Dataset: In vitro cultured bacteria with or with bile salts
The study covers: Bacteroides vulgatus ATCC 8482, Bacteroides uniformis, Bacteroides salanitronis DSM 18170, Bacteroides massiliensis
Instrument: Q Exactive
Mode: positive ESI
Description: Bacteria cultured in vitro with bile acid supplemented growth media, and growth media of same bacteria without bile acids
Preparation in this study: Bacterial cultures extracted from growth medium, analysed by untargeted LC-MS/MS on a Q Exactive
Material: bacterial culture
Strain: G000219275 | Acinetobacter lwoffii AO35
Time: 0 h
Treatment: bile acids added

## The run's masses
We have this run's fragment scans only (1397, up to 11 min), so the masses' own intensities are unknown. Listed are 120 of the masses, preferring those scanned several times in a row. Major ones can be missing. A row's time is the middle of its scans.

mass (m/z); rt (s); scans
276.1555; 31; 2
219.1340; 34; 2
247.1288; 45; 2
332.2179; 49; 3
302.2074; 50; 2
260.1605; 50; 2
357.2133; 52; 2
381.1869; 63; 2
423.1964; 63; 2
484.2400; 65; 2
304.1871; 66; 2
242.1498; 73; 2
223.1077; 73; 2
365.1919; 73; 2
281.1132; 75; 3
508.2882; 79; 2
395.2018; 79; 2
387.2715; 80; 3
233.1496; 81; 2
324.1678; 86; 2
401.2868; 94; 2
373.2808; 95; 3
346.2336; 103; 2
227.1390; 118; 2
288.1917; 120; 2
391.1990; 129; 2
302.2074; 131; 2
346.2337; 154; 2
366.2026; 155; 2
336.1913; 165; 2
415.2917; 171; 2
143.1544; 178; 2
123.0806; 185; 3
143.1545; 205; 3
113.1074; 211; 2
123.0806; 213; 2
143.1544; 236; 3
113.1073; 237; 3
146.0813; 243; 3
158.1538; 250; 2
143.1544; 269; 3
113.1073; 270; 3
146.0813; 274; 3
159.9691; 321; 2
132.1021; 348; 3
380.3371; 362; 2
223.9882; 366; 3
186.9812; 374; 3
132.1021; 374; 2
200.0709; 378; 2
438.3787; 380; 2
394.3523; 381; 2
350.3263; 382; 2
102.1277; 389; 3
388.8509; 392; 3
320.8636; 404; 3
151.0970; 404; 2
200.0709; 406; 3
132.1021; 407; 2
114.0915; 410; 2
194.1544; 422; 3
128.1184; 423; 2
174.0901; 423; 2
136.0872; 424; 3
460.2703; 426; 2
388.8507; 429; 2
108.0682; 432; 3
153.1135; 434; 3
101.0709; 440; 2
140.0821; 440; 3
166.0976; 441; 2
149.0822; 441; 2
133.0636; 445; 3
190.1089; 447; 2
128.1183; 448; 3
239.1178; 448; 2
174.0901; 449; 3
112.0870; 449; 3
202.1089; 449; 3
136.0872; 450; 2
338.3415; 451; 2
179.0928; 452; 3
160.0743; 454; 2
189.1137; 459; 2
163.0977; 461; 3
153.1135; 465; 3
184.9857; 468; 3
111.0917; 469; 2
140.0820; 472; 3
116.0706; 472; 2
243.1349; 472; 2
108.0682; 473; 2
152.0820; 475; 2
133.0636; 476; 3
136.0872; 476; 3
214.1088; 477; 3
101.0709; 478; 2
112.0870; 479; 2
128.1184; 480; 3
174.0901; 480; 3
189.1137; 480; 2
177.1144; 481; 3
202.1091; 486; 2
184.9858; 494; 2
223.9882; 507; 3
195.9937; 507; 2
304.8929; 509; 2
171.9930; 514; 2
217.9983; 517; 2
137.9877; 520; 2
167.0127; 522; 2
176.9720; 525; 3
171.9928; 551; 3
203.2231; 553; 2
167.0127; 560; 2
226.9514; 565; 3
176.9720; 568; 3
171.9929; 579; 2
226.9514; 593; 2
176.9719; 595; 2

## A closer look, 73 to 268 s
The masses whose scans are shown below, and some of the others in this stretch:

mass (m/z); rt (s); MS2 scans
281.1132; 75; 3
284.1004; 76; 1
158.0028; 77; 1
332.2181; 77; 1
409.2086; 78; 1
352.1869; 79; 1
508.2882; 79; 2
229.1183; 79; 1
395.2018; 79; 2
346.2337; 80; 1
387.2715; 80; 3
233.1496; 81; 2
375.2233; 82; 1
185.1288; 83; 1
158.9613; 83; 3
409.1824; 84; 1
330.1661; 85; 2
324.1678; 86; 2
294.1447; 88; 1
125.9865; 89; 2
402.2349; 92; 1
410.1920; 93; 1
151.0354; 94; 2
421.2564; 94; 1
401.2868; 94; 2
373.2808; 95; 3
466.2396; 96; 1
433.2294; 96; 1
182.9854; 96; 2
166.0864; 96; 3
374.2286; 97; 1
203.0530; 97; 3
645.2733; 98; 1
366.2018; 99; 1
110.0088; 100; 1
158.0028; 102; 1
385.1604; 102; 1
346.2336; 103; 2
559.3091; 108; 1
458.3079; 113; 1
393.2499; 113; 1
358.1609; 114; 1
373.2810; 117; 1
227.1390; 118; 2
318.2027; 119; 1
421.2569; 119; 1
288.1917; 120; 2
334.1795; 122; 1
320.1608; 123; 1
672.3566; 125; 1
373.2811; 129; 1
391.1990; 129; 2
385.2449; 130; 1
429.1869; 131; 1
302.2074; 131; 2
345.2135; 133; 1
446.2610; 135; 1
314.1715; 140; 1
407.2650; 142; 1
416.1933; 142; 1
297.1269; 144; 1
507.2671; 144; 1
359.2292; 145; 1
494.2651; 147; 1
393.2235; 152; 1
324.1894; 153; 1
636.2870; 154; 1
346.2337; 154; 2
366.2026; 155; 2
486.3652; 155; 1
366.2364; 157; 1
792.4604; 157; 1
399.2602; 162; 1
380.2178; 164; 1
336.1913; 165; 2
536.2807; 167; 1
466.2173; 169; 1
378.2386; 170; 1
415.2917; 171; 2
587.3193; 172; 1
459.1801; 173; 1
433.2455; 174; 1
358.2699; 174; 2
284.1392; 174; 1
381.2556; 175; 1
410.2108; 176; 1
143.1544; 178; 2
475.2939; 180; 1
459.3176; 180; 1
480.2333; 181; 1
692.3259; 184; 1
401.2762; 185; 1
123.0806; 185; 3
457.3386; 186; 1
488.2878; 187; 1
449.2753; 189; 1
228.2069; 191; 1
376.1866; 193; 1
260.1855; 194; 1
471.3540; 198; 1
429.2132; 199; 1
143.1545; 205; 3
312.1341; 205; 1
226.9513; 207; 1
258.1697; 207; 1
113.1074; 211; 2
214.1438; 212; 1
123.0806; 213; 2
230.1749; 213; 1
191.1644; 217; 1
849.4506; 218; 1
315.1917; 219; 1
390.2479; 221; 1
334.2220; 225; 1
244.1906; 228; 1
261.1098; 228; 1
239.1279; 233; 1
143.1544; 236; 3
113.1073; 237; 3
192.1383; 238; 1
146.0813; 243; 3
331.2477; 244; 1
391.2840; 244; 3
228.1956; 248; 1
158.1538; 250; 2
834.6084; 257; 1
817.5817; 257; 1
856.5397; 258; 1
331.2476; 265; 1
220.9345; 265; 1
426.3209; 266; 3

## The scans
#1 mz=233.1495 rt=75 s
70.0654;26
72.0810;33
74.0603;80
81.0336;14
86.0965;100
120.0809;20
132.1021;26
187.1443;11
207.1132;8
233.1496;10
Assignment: Ion C10H21N2O4+, likely [M+H]+ of C10H20N2O4; structure open. Estimated probability 1.00.
Candidates for C10H20N2O4 [M+H]+, with the chance of each: 0.07 Threonylleucine, CC(C)CC(NC(=O)C(N)C(C)O)C(=O)O | 0.06 Thr-Ile, CCC(C)C(NC(=O)C(N)C(C)O)C(=O)O | 0.87 none of these
Peak formulas, by exact mass: m/z 70.0654 C4H8N+ | m/z 72.0810 C4H10N+ | m/z 74.0603 C3H8NO+ | m/z 81.0336 C5H5O+ | m/z 86.0965 C5H12N+ | m/z 120.0809 C8H10N+ | m/z 132.1021 C6H14NO2+ | m/z 187.1443 C9H19N2O2+ loss of CH2O2 | m/z 233.1496 precursor

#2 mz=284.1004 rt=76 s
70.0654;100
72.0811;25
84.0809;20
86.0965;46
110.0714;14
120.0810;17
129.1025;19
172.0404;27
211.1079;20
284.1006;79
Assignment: Tentative composition C10H19KN3O4+. Estimated probability 0.51.
Peak formulas, by exact mass: m/z 70.0654 C4H8N+ | m/z 72.0811 C4H10N+ | m/z 84.0809 C5H10N+ | m/z 86.0965 C5H12N+ | m/z 110.0714 C5H8N3+ | m/z 120.0810 C8H10N+ | m/z 129.1025 C6H13N2O+ | m/z 172.0404 C8H9KN2+• | m/z 211.1079 C10H15N2O3+ | m/z 284.1006 precursor

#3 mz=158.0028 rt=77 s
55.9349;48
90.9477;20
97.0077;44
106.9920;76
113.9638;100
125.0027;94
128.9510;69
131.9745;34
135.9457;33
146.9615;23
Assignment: Likely inorganic or metal-containing ion. Estimated probability 0.80.

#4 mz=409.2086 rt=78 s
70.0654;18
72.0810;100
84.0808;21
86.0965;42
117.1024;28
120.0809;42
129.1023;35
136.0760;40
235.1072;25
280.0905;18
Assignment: [M+H]+ of C19H28N4O6; a weak lead is Val-Gln-Tyr, CC(C)C(N)C(=O)NC(CCC(N)=O)C(=O)NC(Cc1ccc(O)cc1)C(=O)O or something close to it. This scan alone may not settle the call. Estimated probability 0.51.
Candidates for C19H28N4O6 [M+H]+, with the chance of each: 0.33 Val-Gln-Tyr, CC(C)C(N)C(=O)NC(CCC(N)=O)C(=O)NC(Cc1ccc(O)cc1)C(=O)O | 0.67 none of these
Peak formulas, by exact mass: m/z 70.0654 C4H8N+ | m/z 72.0810 C4H10N+ | m/z 84.0808 C5H10N+ | m/z 86.0965 C5H12N+ | m/z 117.1024 C5H13N2O+ | m/z 120.0809 C8H10N+ | m/z 129.1023 C6H13N2O+ | m/z 136.0760 C8H10NO+ | m/z 235.1072 C12H15N2O3+

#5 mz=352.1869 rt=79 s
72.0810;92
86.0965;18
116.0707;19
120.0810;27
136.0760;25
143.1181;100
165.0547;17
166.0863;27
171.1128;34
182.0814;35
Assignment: [M+H]+ of C17H25N3O5; a weak lead is Ala-Val-Tyr, CC(N)C(=O)NC(C(=O)NC(Cc1ccc(O)cc1)C(=O)O)C(C)C or something close to it. Estimated probability 0.50.
Peak formulas, by exact mass: m/z 72.0810 C4H10N+ | m/z 86.0965 C5H12N+ | m/z 116.0707 C5H10NO2+ | m/z 120.0810 C8H10N+ | m/z 136.0760 C8H10NO+ | m/z 143.1181 C7H15N2O+ | m/z 165.0547 C9H9O3+ | m/z 166.0863 C9H12NO2+ | m/z 171.1128 C8H15N2O2+ | m/z 182.0814 C9H12NO3+

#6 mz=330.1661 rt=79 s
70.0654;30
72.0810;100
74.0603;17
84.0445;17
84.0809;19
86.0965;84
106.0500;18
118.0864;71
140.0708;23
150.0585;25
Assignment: Tentative composition C14H24N3O6+. Estimated probability 0.78.
Peak formulas, by exact mass: m/z 70.0654 C4H8N+ | m/z 72.0810 C4H10N+ | m/z 74.0603 C3H8NO+ | m/z 84.0445 C4H6NO+ | m/z 84.0809 C5H10N+ | m/z 86.0965 C5H12N+ | m/z 106.0500 C3H8NO3+ | m/z 118.0864 C5H12NO2+ | m/z 140.0708 C7H10NO2+

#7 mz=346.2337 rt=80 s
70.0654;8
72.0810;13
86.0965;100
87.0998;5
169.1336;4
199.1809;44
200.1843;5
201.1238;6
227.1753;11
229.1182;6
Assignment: [M+H]+ of C16H31N3O5; a weak lead is Leu-Leu-Thr, CC(C)CC(N)C(=O)NC(CC(C)C)C(=O)NC(C(=O)O)C(C)O or something close to it. Estimated probability 0.51.
Peak formulas, by exact mass: m/z 70.0654 C4H8N+ | m/z 72.0810 C4H10N+ | m/z 86.0965 C5H12N+ | m/z 169.1336 C9H17N2O+ | m/z 199.1809 C11H23N2O+ | m/z 201.1238 C9H17N2O3+ | m/z 227.1753 C12H23N2O2+ | m/z 229.1182 C10H17N2O4+

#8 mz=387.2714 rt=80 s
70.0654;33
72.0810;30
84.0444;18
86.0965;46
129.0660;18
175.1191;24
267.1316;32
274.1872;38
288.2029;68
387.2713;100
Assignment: Ion C17H35N6O4+, likely [M+H]+ of C17H34N6O4; structure open. Estimated probability 0.98.
Candidates for C17H34N6O4 [M+H]+, with the chance of each: 0.10 Val-Arg-Ile, CCC(C)C(NC(=O)C(CCCN=C(N)N)NC(=O)C(N)C(C)C)C(=O)O | 0.09 Val-Arg-Leu, CC(C)CC(NC(=O)C(CCCN=C(N)N)NC(=O)C(N)C(C)C)C(=O)O | 0.81 none of these
Peak formulas, by exact mass: m/z 70.0654 C4H8N+ | m/z 72.0810 C4H10N+ | m/z 84.0444 C4H6NO+ | m/z 86.0965 C5H12N+ | m/z 129.0660 C5H9N2O2+ | m/z 175.1191 C6H15N4O2+ | m/z 274.1872 C11H24N5O3+ | m/z 288.2029 C12H26N5O3+ loss of C5H9NO | m/z 387.2713 precursor

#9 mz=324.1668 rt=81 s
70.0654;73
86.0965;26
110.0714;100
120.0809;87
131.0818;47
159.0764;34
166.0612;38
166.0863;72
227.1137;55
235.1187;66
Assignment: Ion C14H22N5O4+, likely [M+H]+ of C14H21N5O4; structure open. Estimated probability 0.73.
Candidates for C14H21N5O4 [M+H]+, with the chance of each: 0.06 CC(NC(=O)C(Cc1cnc[nH]1)NC(=O)C1CCCN1)C(=O)O | 0.05 CC(NC(=O)C1CCCN1C(=O)C(N)Cc1cnc[nH]1)C(=O)O | 0.89 none of these
Peak formulas, by exact mass: m/z 70.0654 C4H8N+ | m/z 86.0965 C5H12N+ | m/z 110.0714 C5H8N3+ | m/z 120.0809 C8H10N+ | m/z 131.0818 C5H11N2O2+ | m/z 159.0764 C6H11N2O3+ | m/z 166.0612 C7H8N3O2+ | m/z 166.0863 C9H12NO2+ | m/z 227.1137 C9H15N4O3+ loss of C5H7NO | m/z 235.1187 C11H15N4O2+ loss of C3H7NO2

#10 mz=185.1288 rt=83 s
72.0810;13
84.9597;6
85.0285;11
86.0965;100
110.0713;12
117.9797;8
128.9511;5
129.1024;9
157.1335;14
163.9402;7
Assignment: Ion C9H17N2O2+, likely [M+H]+ of C9H16N2O2; structure open. Estimated probability 0.81.
Peak formulas, by exact mass: m/z 72.0810 C4H10N+ | m/z 85.0285 C4H5O2+ | m/z 86.0965 C5H12N+ loss of C4H5NO2 | m/z 129.1024 C6H13N2O+ loss of C3H4O | m/z 157.1335 C8H17N2O+ loss of CO

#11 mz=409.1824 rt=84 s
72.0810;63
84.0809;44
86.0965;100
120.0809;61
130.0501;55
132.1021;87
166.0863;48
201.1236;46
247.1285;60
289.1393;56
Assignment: Low-mass fragments fit 132.1021 C6H14NO2+, 130.0501 C5H8NO3+, 120.0809 C8H10N+, 86.0965 C5H12N+, 84.0809 C5H10N+, 72.0810 C4H10N+. Often a marker: 120.0809 (phenylalanine immonium), 86.0965 (leucine or isoleucine immonium), 84.0809 (lysine or pipecolate immonium); isomers are possible. Tentative formulas, best first: C16H29N2O10+ 0.20. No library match.

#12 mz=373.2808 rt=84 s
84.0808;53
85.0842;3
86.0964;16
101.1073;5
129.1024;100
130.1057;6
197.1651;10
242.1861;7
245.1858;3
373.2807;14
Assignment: [M+H]+ of C18H36N4O4; a weak lead is Leu-Lys-Leu, CC(C)CC(N)C(=O)NC(CCCCN)C(=O)NC(CC(C)C)C(=O)O or something close to it. Estimated probability 0.52.
Peak formulas, by exact mass: m/z 84.0808 C5H10N+ | m/z 86.0964 C5H12N+ | m/z 101.1073 C5H13N2+ | m/z 129.1024 C6H13N2O+ | m/z 197.1651 C11H21N2O+ | m/z 242.1861 C12H24N3O2+ | m/z 373.2807 precursor

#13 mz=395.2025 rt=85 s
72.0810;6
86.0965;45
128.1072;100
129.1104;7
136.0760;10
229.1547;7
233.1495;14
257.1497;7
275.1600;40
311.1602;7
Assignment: Tentative composition C16H31N2O9+. Estimated probability 0.64.
Peak formulas, by exact mass: m/z 72.0810 C4H10N+ | m/z 86.0965 C5H12N+ | m/z 128.1072 C7H14NO+ | m/z 136.0760 C8H10NO+ | m/z 229.1547 C11H21N2O3+ | m/z 233.1495 C10H21N2O4+ | m/z 257.1497 C12H21N2O4+ | m/z 275.1600 C12H23N2O5+ | m/z 311.1602 C15H23N2O5+

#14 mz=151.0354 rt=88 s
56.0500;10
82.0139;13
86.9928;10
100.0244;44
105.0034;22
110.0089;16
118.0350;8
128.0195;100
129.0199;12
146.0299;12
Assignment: Probably not a sample metabolite as such: magnesium adduct ion, MgC5H7N2O2+. Estimated probability 0.79.

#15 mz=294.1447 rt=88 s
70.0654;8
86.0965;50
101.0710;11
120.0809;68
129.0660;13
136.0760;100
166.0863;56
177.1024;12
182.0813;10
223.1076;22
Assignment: [M+H]+ of C14H19N3O4; a weak lead is Ala-Gly-Phe, CC(N)C(=O)NCC(=O)NC(Cc1ccccc1)C(=O)O or something close to it. Estimated probability 0.52.
Candidates for C14H19N3O4 [M+H]+, with the chance of each: 0.36 Ala-Gly-Phe, CC(N)C(=O)NCC(=O)NC(Cc1ccccc1)C(=O)O | 0.64 none of these
Peak formulas, by exact mass: m/z 70.0654 C4H8N+ | m/z 86.0965 C5H12N+ | m/z 101.0710 C4H9N2O+ | m/z 120.0809 C8H10N+ | m/z 129.0660 C5H9N2O2+ | m/z 136.0760 C8H10NO+ | m/z 166.0863 C9H12NO2+ | m/z 177.1024 C10H13N2O+ | m/z 182.0813 C9H12NO3+ | m/z 223.1076 C11H15N2O3+ loss of C3H5NO

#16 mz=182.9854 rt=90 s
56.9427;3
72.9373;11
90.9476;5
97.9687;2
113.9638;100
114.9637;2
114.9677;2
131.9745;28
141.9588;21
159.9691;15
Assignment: Likely inorganic or metal-containing ion. Estimated probability 0.80.

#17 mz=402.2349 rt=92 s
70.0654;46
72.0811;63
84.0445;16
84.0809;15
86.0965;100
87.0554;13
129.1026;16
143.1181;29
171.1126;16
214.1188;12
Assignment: Ion C17H32N5O6+, likely [M+H]+ of C17H31N5O6; structure open. This scan alone may not settle the call. Estimated probability 0.90.
Peak formulas, by exact mass: m/z 70.0654 C4H8N+ | m/z 72.0811 C4H10N+ | m/z 84.0445 C4H6NO+ | m/z 84.0809 C5H10N+ | m/z 86.0965 C5H12N+ | m/z 87.0554 C3H7N2O+ | m/z 129.1026 C6H13N2O+ | m/z 143.1181 C7H15N2O+ | m/z 171.1126 C8H15N2O2+ | m/z 214.1188 C9H16N3O3+

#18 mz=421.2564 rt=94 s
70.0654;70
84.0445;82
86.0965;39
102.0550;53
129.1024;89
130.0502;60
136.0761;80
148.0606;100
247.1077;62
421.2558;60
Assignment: Ion C20H33N6O4+, likely [M+H]+ of C20H32N6O4; structure open. Estimated probability 0.83.
Candidates for C20H32N6O4 [M+H]+, with the chance of each: 0.42 Arg-Val-Phe, CC(C)C(NC(=O)C(N)CCCN=C(N)N)C(=O)NC(Cc1ccccc1)C(=O)O | 0.58 none of these
Peak formulas, by exact mass: m/z 70.0654 C4H8N+ | m/z 84.0445 C4H6NO+ | m/z 86.0965 C5H12N+ | m/z 102.0550 C4H8NO2+ | m/z 129.1024 C6H13N2O+ | m/z 130.0502 C5H8NO3+ | m/z 136.0761 C8H10NO+ | m/z 148.0606 C5H10NO4+ | m/z 247.1077 C13H15N2O3+ | m/z 421.2558 precursor

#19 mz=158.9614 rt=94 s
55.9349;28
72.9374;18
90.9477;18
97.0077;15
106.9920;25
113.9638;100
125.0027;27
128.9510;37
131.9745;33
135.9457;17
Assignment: Likely salt cluster ion. Estimated probability 0.80.

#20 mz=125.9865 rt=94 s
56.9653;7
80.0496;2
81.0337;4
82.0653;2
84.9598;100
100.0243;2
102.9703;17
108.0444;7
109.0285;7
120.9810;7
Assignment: Probably not a sample metabolite as such: calcium adduct ion, CaC3H4NO2+. Estimated probability 0.65.

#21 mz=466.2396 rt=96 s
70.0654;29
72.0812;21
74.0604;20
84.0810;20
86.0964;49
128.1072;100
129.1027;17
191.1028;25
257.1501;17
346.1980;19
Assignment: Tentative composition C19H36N3O10+. Another ion of the same compound would help confirm this. Estimated probability 0.60.
Peak formulas, by exact mass: m/z 70.0654 C4H8N+ | m/z 72.0812 C4H10N+ | m/z 74.0604 C3H8NO+ | m/z 84.0810 C5H10N+ | m/z 86.0964 C5H12N+ | m/z 128.1072 C7H14NO+ | m/z 129.1027 C6H13N2O+ | m/z 191.1028 C7H15N2O4+ | m/z 257.1501 C12H21N2O4+ | m/z 346.1980 C15H28N3O6+

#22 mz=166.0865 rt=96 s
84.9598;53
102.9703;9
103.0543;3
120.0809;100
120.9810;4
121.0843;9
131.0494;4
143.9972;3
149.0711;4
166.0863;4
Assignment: [M+H]+ of C9H11NO2; best candidate, uncertain: Phenylalanine, NC(Cc1ccccc1)C(=O)O. Estimated probability 0.50.
Candidates for C9H11NO2 [M+H]+, with the chance of each: 0.50 Phenylalanine, NC(Cc1ccccc1)C(=O)O | 0.50 none of these
Peak formulas, by exact mass: m/z 120.0809 C8H10N+ loss of CH2O2 | m/z 166.0863 precursor

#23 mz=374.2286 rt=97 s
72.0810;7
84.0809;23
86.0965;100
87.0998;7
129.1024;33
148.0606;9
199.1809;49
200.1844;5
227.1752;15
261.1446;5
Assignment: [M+H]+ of C17H31N3O6; a weak lead is Ile-Ile-Glu, CCC(C)C(N)C(=O)NC(C(=O)NC(CCC(=O)O)C(=O)O)C(C)CC or something close to it. Estimated probability 0.51.
Candidates for C17H31N3O6 [M+H]+, with the chance of each: 0.16 Ile-Ile-Glu, CCC(C)C(N)C(=O)NC(C(=O)NC(CCC(=O)O)C(=O)O)C(C)CC | 0.10 Leu-Leu-Glu, CC(C)CC(N)C(=O)NC(CC(C)C)C(=O)NC(CCC(=O)O)C(=O)O | 0.07 Ile-Leu-Glu, CCC(C)C(N)C(=O)NC(CC(C)C)C(=O)NC(CCC(=O)O)C(=O)O | 0.05 Leu-Ile-Glu, CCC(C)C(NC(=O)C(N)CC(C)C)C(=O)NC(CCC(=O)O)C(=O)O | 0.62 none of these
Peak formulas, by exact mass: m/z 72.0810 C4H10N+ | m/z 84.0809 C5H10N+ | m/z 86.0965 C5H12N+ | m/z 129.1024 C6H13N2O+ | m/z 148.0606 C5H10NO4+ | m/z 199.1809 C11H23N2O+ | m/z 227.1752 C12H23N2O2+ | m/z 261.1446 C11H21N2O5+

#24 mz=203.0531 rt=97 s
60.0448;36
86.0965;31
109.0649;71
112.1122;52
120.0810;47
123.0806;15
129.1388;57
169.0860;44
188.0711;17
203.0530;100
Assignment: Low-mass fragments fit 60.0448 C2H6NO+. No confident formula. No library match.

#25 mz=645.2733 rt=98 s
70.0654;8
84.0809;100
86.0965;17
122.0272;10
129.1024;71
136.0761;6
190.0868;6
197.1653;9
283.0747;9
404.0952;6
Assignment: Tentative composition C27H45N6O8S2+. Estimated probability 0.62.
Candidates for C27H44N6O8S2 [M+H]+, with the chance of each: 0.07 CCC(C)C(NC(=O)C(N)CCCCN)C(=O)NC(Cc1ccc(O)cc1)C(=O)NC(CSSCC(N)C(=O)O)C(=O)O (in silico) | 0.04 CC(C)CC(NC(=O)C(N)CCCCN)C(=O)NC(Cc1ccc(O)cc1)C(=O)NC(CSSCC(N)C(=O)O)C(=O)O (in silico) | 0.89 none of these
Peak formulas, by exact mass: m/z 70.0654 C4H8N+ | m/z 84.0809 C5H10N+ | m/z 86.0965 C5H12N+ | m/z 122.0272 C3H8NO2S+ | m/z 129.1024 C6H13N2O+ | m/z 136.0761 C8H10NO+ | m/z 190.0868 C11H12NO2+ | m/z 197.1653 C11H21N2O+ | m/z 404.0952 C15H22N3O6S2+

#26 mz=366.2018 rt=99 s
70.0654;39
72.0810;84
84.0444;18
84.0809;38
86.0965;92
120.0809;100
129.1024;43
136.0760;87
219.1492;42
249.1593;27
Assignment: [M+H]+ of C18H27N3O5; a weak lead is Val-Phe-Thr, CC(C)C(N)C(=O)NC(Cc1ccccc1)C(=O)NC(C(=O)O)C(C)O or something close to it. This scan alone may not settle the call. Estimated probability 0.55.
Peak formulas, by exact mass: m/z 70.0654 C4H8N+ | m/z 72.0810 C4H10N+ | m/z 84.0444 C4H6NO+ | m/z 84.0809 C5H10N+ | m/z 86.0965 C5H12N+ | m/z 120.0809 C8H10N+ | m/z 129.1024 C6H13N2O+ | m/z 136.0760 C8H10NO+ | m/z 219.1492 C13H19N2O+ | m/z 249.1593 C14H21N2O2+

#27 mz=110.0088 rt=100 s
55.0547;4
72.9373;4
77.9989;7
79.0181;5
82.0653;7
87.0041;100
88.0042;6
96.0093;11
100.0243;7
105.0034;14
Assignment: Probably not a sample metabolite as such: magnesium adduct ion, MgC3H4NO2+. Estimated probability 0.94.

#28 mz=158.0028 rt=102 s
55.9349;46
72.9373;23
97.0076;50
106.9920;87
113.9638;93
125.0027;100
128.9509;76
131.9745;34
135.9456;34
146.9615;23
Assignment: Likely inorganic or metal-containing ion. This scan alone may not settle the call. Estimated probability 0.78.

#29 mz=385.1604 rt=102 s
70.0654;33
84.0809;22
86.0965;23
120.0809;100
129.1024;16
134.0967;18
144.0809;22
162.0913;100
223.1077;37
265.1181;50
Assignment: Ion C17H25N2O8+, likely [M+H]+ of C17H24N2O8; structure open. Estimated probability 0.79.
Peak formulas, by exact mass: m/z 70.0654 C4H8N+ | m/z 84.0809 C5H10N+ | m/z 86.0965 C5H12N+ | m/z 120.0809 C8H10N+ | m/z 129.1024 C6H13N2O+ | m/z 134.0967 C9H12N+ | m/z 144.0809 C10H10N+ | m/z 162.0913 C10H12NO+ | m/z 223.1077 C11H15N2O3+ | m/z 265.1181 C13H17N2O4+

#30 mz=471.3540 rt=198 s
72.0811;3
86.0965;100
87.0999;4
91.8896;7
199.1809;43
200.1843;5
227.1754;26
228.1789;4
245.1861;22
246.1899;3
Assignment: Ion formula C24H47N4O5+; adduct and structure open. Estimated probability 1.00.
Peak formulas, by exact mass: m/z 86.0965 C5H12N+ | m/z 199.1809 C11H23N2O+ | m/z 227.1754 C12H23N2O2+ | m/z 245.1861 C12H25N2O3+

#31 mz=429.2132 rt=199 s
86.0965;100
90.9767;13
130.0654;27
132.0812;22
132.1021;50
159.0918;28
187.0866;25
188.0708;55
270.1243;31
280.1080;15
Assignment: Ion formula C22H29N4O5+; adduct and structure open. Estimated probability 0.96.
Peak formulas, by exact mass: m/z 86.0965 C5H12N+ | m/z 130.0654 C9H8N+ | m/z 132.0812 C9H10N+ | m/z 132.1021 C6H14NO2+ | m/z 159.0918 C10H11N2+ | m/z 187.0866 C11H11N2O+ | m/z 188.0708 C11H10NO2+ | m/z 270.1243 C15H16N3O2+ | m/z 280.1080 C16H14N3O2+

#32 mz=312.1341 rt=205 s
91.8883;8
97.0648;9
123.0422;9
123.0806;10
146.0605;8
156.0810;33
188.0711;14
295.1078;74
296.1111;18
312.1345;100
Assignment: Ion C17H18N3O3+, likely [M+H]+ of C17H17N3O3; structure open. Estimated probability 0.77.
Peak formulas, by exact mass: m/z 97.0648 C6H9O+ | m/z 123.0422 C5H5N3O+• | m/z 123.0806 C8H11O+ | m/z 146.0605 C9H8NO+ | m/z 156.0810 C11H10N+ | m/z 188.0711 C11H10NO2+ | m/z 295.1078 C17H15N2O3+ loss of NH3 | m/z 312.1345 precursor

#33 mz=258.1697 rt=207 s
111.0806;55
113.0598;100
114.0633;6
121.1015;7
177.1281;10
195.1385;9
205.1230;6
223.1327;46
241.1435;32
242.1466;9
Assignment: Ion formula C13H24NO4+; adduct and structure open. Estimated probability 1.00.
Peak formulas, by exact mass: m/z 111.0806 C7H11O+ | m/z 113.0598 C6H9O2+ | m/z 121.1015 C9H13+ | m/z 177.1281 C12H17O+ | m/z 195.1385 C12H19O2+ loss of CH5NO2 | m/z 205.1230 C13H17O2+ loss of 2 H2O + NH3 | m/z 223.1327 C13H19O3+ loss of H2O + NH3 | m/z 241.1435 C13H21O4+ loss of NH3

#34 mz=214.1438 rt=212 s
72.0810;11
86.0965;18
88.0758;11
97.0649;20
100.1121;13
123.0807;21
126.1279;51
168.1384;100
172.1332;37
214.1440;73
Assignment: Ion C11H20NO3+, likely [M+H]+ of C11H19NO3; structure open. Estimated probability 0.92.
Candidates for C11H19NO3 [M+H]+, with the chance of each: 0.13 2-(hex-2-enoylamino)-3-methylbutanoic acid, CCCC=CC(=O)NC(C(=O)O)C(C)C (in silico) | 0.11 4-methyl-2-[[(Z)-4-oxopent-2-en-2-yl]amino]pentanoic acid, CC(=O)C=C(C)NC(CC(C)C)C(=O)O | 0.76 none of these
Peak formulas, by exact mass: m/z 72.0810 C4H10N+ | m/z 86.0965 C5H12N+ | m/z 88.0758 C4H10NO+ | m/z 97.0649 C6H9O+ | m/z 100.1121 C6H14N+ | m/z 123.0807 C8H11O+ loss of C3H9NO2 | m/z 126.1279 C8H16N+ loss of C3H4O3 | m/z 168.1384 C10H18NO+ loss of CH2O2 | m/z 172.1332 C9H18NO2+ loss of C2H2O | m/z 214.1440 precursor

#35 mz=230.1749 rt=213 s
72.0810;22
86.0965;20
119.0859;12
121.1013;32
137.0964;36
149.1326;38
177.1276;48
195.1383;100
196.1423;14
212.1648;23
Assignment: Ion formula C12H24NO3+; adduct and structure open. Estimated probability 1.00. Class: Lactones.
Peak formulas, by exact mass: m/z 119.0859 C9H11+ | m/z 121.1013 C9H13+ | m/z 137.0964 C9H13O+ | m/z 149.1326 C11H17+ | m/z 177.1276 C12H17O+ loss of 2 H2O + NH3 | m/z 195.1383 C12H19O2+ loss of H2O + NH3 | m/z 212.1648 C12H22NO2+ loss of H2O

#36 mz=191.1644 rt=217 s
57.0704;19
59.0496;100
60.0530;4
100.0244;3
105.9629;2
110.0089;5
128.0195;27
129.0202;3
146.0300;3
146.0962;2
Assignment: Ion C10H23O3+, likely [M+H]+ of C10H22O3; structure open. Estimated probability 0.92.
Candidates for C10H22O3 [M+H]+, with the chance of each: 0.27 1-(1-butoxypropan-2-yloxy)propan-2-ol, CCCCOCC(C)OCC(C)O | 0.05 2-(2-butoxypropoxy)propan-1-ol, CCCCOC(C)COC(C)CO | 0.03 3-(3-butoxypropoxy)propan-1-ol, CCCCOCCCOCCCO (in silico) | 0.03 1-(2-butoxypropoxy)propan-2-ol, CCCCOC(C)COCC(C)O | 0.62 none of these
Peak formulas, by exact mass: m/z 57.0704 C4H9+ | m/z 59.0496 C3H7O+

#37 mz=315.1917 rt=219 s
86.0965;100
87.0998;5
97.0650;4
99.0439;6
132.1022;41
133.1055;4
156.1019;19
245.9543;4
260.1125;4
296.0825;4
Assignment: Ion C15H27N2O5+, likely [M+H]+ of C15H26N2O5; structure open. Estimated probability 0.95.
Peak formulas, by exact mass: m/z 86.0965 C5H12N+ | m/z 99.0439 C5H7O2+ | m/z 132.1022 C6H14NO2+ | m/z 156.1019 C8H14NO2+

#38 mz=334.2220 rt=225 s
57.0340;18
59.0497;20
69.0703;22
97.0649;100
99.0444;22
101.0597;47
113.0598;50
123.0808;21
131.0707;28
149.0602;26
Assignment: Ion C16H32NO6+, likely [M+NH4]+ of C16H28O6; structure open. Estimated probability 0.91.
Peak formulas, by exact mass: m/z 57.0340 C3H5O+ | m/z 59.0497 C3H7O+ | m/z 69.0703 C5H9+ | m/z 97.0649 C6H9O+ | m/z 99.0444 C5H7O2+ | m/z 101.0597 C5H9O2+ | m/z 113.0598 C6H9O2+ | m/z 123.0808 C8H11O+ | m/z 131.0707 C6H11O3+ | m/z 149.0602 C9H9O2+

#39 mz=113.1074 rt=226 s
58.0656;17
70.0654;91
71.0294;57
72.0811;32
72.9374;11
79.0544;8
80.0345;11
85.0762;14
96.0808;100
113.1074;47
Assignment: Ion formula C6H13N2+; adduct and structure open. Estimated probability 1.00.
Peak formulas, by exact mass: m/z 58.0656 C3H8N+ loss of C3H5N | m/z 70.0654 C4H8N+ loss of C2H5N | m/z 72.0811 C4H10N+ loss of C2H3N | m/z 85.0762 C4H9N2+ loss of C2H4 | m/z 96.0808 C6H10N+ loss of NH3 | m/z 113.1074 precursor

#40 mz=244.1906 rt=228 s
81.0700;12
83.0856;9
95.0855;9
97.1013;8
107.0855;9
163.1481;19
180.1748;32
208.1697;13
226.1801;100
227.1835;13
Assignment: Ion C13H26NO3+, likely [M+H]+ of C13H25NO3; structure open. Estimated probability 0.97. Class: Fatty Acyls.
Candidates for C13H25NO3 [M+H]+, with the chance of each: 0.21 13-amino-13-oxotridecanoic acid, NC(=O)CCCCCCCCCCCC(=O)O (in silico) | 0.79 none of these
Peak formulas, by exact mass: m/z 81.0700 C6H9+ | m/z 83.0856 C6H11+ | m/z 95.0855 C7H11+ | m/z 97.1013 C7H13+ | m/z 107.0855 C8H11+ | m/z 163.1481 C12H19+ | m/z 180.1748 C12H22N+ loss of CH2O2 + H2O | m/z 208.1697 C13H22NO+ loss of 2 H2O | m/z 226.1801 C13H24NO2+ loss of H2O

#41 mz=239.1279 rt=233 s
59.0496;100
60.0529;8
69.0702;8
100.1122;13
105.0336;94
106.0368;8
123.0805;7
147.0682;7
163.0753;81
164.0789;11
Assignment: Ion C13H19O4+, likely [M+H]+ of C13H18O4; structure open. Estimated probability 0.97.
Candidates for C13H18O4 [M+H]+, with the chance of each: 0.05 1-(1-hydroxypropan-2-yloxy)propan-2-yl benzoate, CC(CO)OCC(C)OC(=O)c1ccccc1 | 0.04 3-(3-hydroxypropoxy)propyl benzoate, O=C(OCCCOCCCO)c1ccccc1 | 0.03 1-(2-hydroxypropoxy)propan-2-yl benzoate, CC(O)COCC(C)OC(=O)c1ccccc1 | 0.88 none of these
Peak formulas, by exact mass: m/z 59.0496 C3H7O+ | m/z 69.0702 C5H9+ | m/z 105.0336 C7H5O+ | m/z 123.0805 C8H11O+ | m/z 163.0753 C10H11O2+ loss of C3H8O2

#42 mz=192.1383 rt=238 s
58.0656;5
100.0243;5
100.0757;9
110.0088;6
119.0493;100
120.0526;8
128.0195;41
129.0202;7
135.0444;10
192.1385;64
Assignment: Ion formula C12H18NO+; adduct and structure open. Estimated probability 1.00.
Peak formulas, by exact mass: m/z 58.0656 C3H8N+ | m/z 100.0757 C5H10NO+ loss of C7H8 | m/z 119.0493 C8H7O+ loss of C4H11N | m/z 192.1385 precursor

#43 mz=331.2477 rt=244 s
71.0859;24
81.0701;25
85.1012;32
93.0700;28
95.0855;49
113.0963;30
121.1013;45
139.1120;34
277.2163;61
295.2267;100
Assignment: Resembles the [M+H]+ spectrum of FA 18:1;O2 (m/z 315.2530); the precursor differs by +O. That gives C18H34O5 ([M+H]+). The link is tentative.
Peak formulas, by exact mass: m/z 71.0859 C5H11+ | m/z 81.0701 C6H9+ | m/z 85.1012 C6H13+ | m/z 93.0700 C7H9+ | m/z 95.0855 C7H11+ | m/z 113.0963 C7H13O+ | m/z 121.1013 C9H13+ | m/z 139.1120 C9H15O+ | m/z 277.2163 C18H29O2+ loss of 3 H2O | m/z 295.2267 C18H31O3+ loss of 2 H2O

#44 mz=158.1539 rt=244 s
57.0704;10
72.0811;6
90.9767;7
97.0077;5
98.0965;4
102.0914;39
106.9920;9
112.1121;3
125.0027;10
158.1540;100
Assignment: Ion formula C9H20NO+; adduct and structure open. Estimated probability 1.00.
Peak formulas, by exact mass: m/z 57.0704 C4H9+ | m/z 72.0811 C4H10N+ loss of C5H10O | m/z 98.0965 C6H12N+ loss of C3H8O | m/z 102.0914 C5H12NO+ loss of C4H8 | m/z 112.1121 C7H14N+ loss of C2H6O | m/z 158.1540 precursor

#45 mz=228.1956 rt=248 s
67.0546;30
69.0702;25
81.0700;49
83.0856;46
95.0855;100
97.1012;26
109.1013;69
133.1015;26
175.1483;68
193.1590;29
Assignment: Ion formula C13H26NO2+; adduct and structure open. Estimated probability 1.00.
Peak formulas, by exact mass: m/z 67.0546 C5H7+ | m/z 69.0702 C5H9+ | m/z 81.0700 C6H9+ | m/z 83.0856 C6H11+ | m/z 95.0855 C7H11+ | m/z 97.1012 C7H13+ | m/z 109.1013 C8H13+ | m/z 133.1015 C10H13+ | m/z 175.1483 C13H19+ loss of 2 H2O + NH3 | m/z 193.1590 C13H21O+ loss of H2O + NH3

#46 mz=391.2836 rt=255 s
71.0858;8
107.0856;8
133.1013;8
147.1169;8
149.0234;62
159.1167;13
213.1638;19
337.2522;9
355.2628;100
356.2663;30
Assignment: Ion formula C24H39O4+; adduct and structure open. Estimated probability 1.00.
Peak formulas, by exact mass: m/z 71.0858 C5H11+ | m/z 107.0856 C8H11+ | m/z 133.1013 C10H13+ | m/z 147.1169 C11H15+ | m/z 149.0234 C8H5O3+ | m/z 159.1167 C12H15+ | m/z 213.1638 C16H21+ | m/z 337.2522 C24H33O+ loss of 3 H2O | m/z 355.2628 C24H35O2+ loss of 2 H2O

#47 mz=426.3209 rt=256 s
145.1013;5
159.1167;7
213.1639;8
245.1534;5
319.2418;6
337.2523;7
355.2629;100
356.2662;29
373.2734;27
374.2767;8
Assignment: cholic acid, C24H40O5, [M+NH4]+, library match (level 2). SMILES CC(CCC(=O)O)C1CCC2C3C(O)CC4CC(O)CCC4(C)C3CC(O)C12C.
Peak formulas, by exact mass: m/z 145.1013 C11H13+ | m/z 159.1167 C12H15+ | m/z 213.1639 C16H21+ | m/z 337.2523 C24H33O+ | m/z 355.2629 C24H35O2+ | m/z 373.2734 C24H37O3+ loss of 2 H2O + NH3

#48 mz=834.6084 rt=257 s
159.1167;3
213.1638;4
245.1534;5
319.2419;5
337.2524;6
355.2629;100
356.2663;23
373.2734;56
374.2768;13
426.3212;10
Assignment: Ion formula C48H84NO10+; adduct and structure open. Estimated probability 0.95.
Peak formulas, by exact mass: m/z 213.1638 C16H21+ | m/z 245.1534 C16H21O2+ | m/z 319.2419 C24H31+ | m/z 337.2524 C24H33O+ | m/z 355.2629 C24H35O2+ | m/z 373.2734 C24H37O3+ | m/z 426.3212 C24H44NO5+

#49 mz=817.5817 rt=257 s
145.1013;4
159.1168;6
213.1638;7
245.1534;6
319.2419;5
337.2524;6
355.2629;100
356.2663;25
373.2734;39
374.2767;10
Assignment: Ion formula C48H81O10+; adduct and structure open. Estimated probability 1.00.
Peak formulas, by exact mass: m/z 145.1013 C11H13+ | m/z 159.1168 C12H15+ | m/z 213.1638 C16H21+ | m/z 245.1534 C16H21O2+ | m/z 319.2419 C24H31+ | m/z 337.2524 C24H33O+ | m/z 355.2629 C24H35O2+ | m/z 373.2734 C24H37O3+

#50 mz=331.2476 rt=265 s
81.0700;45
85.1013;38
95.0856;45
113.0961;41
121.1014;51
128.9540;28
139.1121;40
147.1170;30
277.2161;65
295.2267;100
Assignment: Ion C18H35O5+, likely [M+H]+ of C18H34O5; structure open. Estimated probability 0.96.
Peak formulas, by exact mass: m/z 81.0700 C6H9+ | m/z 85.1013 C6H13+ | m/z 95.0856 C7H11+ | m/z 113.0961 C7H13O+ | m/z 121.1014 C9H13+ | m/z 139.1121 C9H15O+ | m/z 147.1170 C11H15+ | m/z 277.2161 C18H29O2+ loss of 3 H2O | m/z 295.2267 C18H31O3+ loss of 2 H2O

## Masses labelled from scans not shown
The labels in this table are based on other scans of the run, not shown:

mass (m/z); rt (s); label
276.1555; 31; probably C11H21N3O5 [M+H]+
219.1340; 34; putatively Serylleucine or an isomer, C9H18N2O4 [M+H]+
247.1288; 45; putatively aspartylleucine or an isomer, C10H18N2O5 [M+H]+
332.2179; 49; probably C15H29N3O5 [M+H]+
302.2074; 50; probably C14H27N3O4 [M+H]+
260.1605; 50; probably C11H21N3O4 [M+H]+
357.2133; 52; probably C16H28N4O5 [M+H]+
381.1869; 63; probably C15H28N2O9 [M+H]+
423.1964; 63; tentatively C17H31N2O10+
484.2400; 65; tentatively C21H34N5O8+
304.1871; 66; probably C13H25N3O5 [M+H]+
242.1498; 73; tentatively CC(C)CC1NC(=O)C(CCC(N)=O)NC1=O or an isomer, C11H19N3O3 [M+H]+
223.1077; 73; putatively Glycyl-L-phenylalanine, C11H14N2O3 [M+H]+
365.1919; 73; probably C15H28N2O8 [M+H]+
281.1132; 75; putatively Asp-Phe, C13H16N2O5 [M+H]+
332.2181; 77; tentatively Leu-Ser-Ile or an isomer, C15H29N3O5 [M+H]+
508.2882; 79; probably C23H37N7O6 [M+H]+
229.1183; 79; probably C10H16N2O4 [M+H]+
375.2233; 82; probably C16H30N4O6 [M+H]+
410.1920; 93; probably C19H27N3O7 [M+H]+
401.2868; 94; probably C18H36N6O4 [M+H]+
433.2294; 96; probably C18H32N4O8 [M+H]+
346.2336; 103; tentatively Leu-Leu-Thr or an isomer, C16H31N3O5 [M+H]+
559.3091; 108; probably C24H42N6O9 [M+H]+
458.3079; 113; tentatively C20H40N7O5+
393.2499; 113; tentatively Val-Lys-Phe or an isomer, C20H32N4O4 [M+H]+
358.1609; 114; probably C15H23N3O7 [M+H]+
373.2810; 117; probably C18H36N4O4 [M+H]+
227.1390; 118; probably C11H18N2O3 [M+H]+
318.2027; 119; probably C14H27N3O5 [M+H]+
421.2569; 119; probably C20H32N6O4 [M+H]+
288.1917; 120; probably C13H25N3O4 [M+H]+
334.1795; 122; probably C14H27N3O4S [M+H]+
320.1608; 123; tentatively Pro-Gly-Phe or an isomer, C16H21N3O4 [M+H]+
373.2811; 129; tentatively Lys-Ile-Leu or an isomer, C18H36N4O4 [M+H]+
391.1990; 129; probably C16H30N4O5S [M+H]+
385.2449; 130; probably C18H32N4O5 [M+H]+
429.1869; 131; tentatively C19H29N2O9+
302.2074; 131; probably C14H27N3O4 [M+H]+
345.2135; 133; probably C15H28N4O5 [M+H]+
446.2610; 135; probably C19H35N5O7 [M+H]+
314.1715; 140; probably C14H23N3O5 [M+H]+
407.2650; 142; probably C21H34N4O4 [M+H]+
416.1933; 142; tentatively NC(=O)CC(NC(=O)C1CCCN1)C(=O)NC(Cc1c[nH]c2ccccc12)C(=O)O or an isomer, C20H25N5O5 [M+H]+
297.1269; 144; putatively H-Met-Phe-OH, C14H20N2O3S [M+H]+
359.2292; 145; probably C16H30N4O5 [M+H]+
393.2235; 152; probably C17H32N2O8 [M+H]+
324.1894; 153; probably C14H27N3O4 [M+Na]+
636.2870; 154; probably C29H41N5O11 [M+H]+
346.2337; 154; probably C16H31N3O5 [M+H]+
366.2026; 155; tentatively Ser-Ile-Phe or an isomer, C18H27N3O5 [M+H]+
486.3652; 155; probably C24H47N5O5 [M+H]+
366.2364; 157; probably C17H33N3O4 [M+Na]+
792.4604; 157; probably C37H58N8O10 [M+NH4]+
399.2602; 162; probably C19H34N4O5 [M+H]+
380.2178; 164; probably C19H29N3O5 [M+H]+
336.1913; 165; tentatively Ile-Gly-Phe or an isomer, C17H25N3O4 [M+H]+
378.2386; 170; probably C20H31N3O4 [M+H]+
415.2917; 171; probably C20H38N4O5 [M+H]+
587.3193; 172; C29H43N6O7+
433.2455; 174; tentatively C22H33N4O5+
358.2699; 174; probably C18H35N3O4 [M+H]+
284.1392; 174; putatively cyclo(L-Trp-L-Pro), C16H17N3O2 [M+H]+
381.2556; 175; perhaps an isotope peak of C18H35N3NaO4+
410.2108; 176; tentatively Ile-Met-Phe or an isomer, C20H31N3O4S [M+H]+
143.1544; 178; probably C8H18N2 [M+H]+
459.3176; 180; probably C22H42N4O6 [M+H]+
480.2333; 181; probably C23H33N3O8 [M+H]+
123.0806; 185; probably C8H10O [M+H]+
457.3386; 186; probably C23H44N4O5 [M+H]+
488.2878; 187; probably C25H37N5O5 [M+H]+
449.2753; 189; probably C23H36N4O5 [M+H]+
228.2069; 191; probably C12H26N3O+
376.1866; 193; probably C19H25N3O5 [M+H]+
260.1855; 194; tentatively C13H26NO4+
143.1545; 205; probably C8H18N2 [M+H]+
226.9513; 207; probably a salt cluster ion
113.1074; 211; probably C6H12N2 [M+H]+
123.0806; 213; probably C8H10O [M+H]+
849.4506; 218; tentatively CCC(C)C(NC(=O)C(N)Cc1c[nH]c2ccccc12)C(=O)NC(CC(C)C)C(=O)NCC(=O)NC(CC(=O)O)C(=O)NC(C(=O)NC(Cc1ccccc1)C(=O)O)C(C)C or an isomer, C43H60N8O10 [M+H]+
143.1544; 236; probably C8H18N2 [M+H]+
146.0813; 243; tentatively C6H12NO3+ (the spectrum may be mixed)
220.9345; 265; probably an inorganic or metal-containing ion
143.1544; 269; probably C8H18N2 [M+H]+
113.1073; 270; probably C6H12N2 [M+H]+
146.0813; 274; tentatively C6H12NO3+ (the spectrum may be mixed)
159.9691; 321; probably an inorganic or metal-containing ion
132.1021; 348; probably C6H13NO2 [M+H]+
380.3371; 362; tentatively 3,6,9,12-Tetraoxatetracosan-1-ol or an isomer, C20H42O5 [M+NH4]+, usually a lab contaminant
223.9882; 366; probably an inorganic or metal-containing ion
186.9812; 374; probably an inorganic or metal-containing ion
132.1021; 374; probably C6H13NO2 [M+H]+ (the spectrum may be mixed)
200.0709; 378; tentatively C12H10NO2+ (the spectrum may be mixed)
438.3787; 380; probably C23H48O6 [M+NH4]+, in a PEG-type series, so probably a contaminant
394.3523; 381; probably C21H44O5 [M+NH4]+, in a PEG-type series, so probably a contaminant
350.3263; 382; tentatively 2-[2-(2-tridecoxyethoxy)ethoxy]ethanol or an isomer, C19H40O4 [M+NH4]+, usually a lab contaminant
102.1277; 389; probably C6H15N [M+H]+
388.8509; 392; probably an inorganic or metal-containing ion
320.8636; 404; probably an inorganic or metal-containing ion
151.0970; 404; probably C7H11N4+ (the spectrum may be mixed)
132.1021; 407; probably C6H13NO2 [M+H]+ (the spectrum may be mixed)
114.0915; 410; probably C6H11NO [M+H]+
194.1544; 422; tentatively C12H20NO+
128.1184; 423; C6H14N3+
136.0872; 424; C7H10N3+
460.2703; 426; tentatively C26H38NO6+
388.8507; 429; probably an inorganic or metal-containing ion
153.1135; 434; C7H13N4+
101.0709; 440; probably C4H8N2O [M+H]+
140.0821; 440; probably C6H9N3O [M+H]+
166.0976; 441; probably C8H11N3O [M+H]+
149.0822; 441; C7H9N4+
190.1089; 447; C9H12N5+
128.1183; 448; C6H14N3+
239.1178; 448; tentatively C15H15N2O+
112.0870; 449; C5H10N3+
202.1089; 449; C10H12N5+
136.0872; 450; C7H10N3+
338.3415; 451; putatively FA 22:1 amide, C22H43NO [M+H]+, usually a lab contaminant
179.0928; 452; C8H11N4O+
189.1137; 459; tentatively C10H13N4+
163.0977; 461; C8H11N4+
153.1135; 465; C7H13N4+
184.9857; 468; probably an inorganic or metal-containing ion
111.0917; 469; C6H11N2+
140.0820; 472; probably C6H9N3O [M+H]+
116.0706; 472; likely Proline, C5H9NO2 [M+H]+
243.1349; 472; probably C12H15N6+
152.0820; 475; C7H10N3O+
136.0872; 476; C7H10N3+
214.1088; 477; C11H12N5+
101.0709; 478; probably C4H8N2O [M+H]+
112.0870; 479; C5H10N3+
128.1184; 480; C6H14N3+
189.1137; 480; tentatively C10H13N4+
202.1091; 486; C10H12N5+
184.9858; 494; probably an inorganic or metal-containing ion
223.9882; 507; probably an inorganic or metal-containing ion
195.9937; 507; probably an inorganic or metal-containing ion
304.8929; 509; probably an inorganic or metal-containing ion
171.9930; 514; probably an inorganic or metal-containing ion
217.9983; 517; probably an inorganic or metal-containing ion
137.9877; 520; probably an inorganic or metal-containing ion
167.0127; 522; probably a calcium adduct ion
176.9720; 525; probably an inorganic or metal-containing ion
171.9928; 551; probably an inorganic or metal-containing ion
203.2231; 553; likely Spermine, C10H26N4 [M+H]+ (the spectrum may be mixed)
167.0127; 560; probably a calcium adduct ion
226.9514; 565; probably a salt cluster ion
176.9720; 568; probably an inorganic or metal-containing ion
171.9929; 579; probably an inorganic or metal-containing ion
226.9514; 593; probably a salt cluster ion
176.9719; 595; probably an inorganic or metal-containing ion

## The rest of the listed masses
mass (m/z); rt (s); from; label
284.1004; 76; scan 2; tentatively C10H19KN3O4+
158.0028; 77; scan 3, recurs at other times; probably an inorganic or metal-containing ion (perhaps background, or a peak's tail)
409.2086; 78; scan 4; tentatively Val-Gln-Tyr or an isomer, C19H28N4O6 [M+H]+
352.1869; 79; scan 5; tentatively Ala-Val-Tyr or an isomer, C17H25N3O5 [M+H]+
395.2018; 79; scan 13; tentatively C16H31N2O9+
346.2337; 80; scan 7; tentatively Leu-Leu-Thr or an isomer, C16H31N3O5 [M+H]+
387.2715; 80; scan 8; probably C17H34N6O4 [M+H]+
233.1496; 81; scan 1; probably C10H20N2O4 [M+H]+
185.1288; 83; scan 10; probably C9H16N2O2 [M+H]+
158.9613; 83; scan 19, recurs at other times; probably a salt cluster ion (perhaps background, or a peak's tail)
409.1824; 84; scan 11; unknown
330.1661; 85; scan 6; tentatively C14H24N3O6+
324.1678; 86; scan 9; probably C14H21N5O4 [M+H]+
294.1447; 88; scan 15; tentatively Ala-Gly-Phe or an isomer, C14H19N3O4 [M+H]+
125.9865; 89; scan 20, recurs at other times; probably a calcium adduct ion (perhaps background, or a peak's tail)
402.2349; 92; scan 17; probably C17H31N5O6 [M+H]+
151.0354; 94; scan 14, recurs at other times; probably a magnesium adduct ion (perhaps background, or a peak's tail)
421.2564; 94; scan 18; probably C20H32N6O4 [M+H]+
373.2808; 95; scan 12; tentatively Leu-Lys-Leu or an isomer, C18H36N4O4 [M+H]+
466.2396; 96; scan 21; tentatively C19H36N3O10+
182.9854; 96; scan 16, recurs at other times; probably an inorganic or metal-containing ion (perhaps background, or a peak's tail)
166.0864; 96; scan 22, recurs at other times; tentatively Phenylalanine, C9H11NO2 [M+H]+ (perhaps background, or a peak's tail)
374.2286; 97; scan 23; tentatively Ile-Ile-Glu or an isomer, C17H31N3O6 [M+H]+
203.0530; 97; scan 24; unknown
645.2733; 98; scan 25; tentatively C27H45N6O8S2+
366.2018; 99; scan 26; tentatively Val-Phe-Thr or an isomer, C18H27N3O5 [M+H]+
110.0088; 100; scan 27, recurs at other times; probably a magnesium adduct ion (perhaps background, or a peak's tail)
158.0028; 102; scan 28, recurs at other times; probably an inorganic or metal-containing ion (perhaps background, or a peak's tail)
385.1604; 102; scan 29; probably C17H24N2O8 [M+H]+
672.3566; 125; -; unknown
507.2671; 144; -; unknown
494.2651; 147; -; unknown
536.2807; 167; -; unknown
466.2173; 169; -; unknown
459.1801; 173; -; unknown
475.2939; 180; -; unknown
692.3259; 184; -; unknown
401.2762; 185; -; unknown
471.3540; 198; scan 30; C24H47N4O5+
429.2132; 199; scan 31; C22H29N4O5+
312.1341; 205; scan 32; probably C17H17N3O3 [M+H]+
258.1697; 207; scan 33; C13H24NO4+
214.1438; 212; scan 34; probably C11H19NO3 [M+H]+
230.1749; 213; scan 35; C12H24NO3+
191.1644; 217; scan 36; probably C10H22O3 [M+H]+
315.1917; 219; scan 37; probably C15H26N2O5 [M+H]+
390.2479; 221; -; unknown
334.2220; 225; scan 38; probably C16H28O6 [M+NH4]+
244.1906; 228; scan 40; probably C13H25NO3 [M+H]+
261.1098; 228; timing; probably [M+Na]+ of the molecule that gives 239.1279 (C13H18O4)
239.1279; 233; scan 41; probably C13H18O4 [M+H]+
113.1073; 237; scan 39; C6H13N2+
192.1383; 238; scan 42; C12H18NO+
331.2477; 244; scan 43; probably C18H34O5 [M+H]+
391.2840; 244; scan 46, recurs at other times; C24H39O4+ (perhaps background, or a peak's tail)
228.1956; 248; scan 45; C13H26NO2+
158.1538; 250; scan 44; C9H20NO+
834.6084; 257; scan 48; C48H84NO10+
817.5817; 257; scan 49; C48H81O10+
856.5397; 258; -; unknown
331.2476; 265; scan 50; probably C18H34O5 [M+H]+
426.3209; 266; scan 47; putatively cholic acid, C24H40O5 [M+NH4]+
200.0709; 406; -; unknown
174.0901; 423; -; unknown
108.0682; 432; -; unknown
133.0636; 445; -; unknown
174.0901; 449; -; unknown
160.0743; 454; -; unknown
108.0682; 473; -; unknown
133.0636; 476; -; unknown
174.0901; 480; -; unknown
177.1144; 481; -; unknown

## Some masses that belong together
- At 233 s, 2 masses probably come from one molecule, C13H18O4: 239.1279 [M+H]+ and 261.1098 [M+Na]+.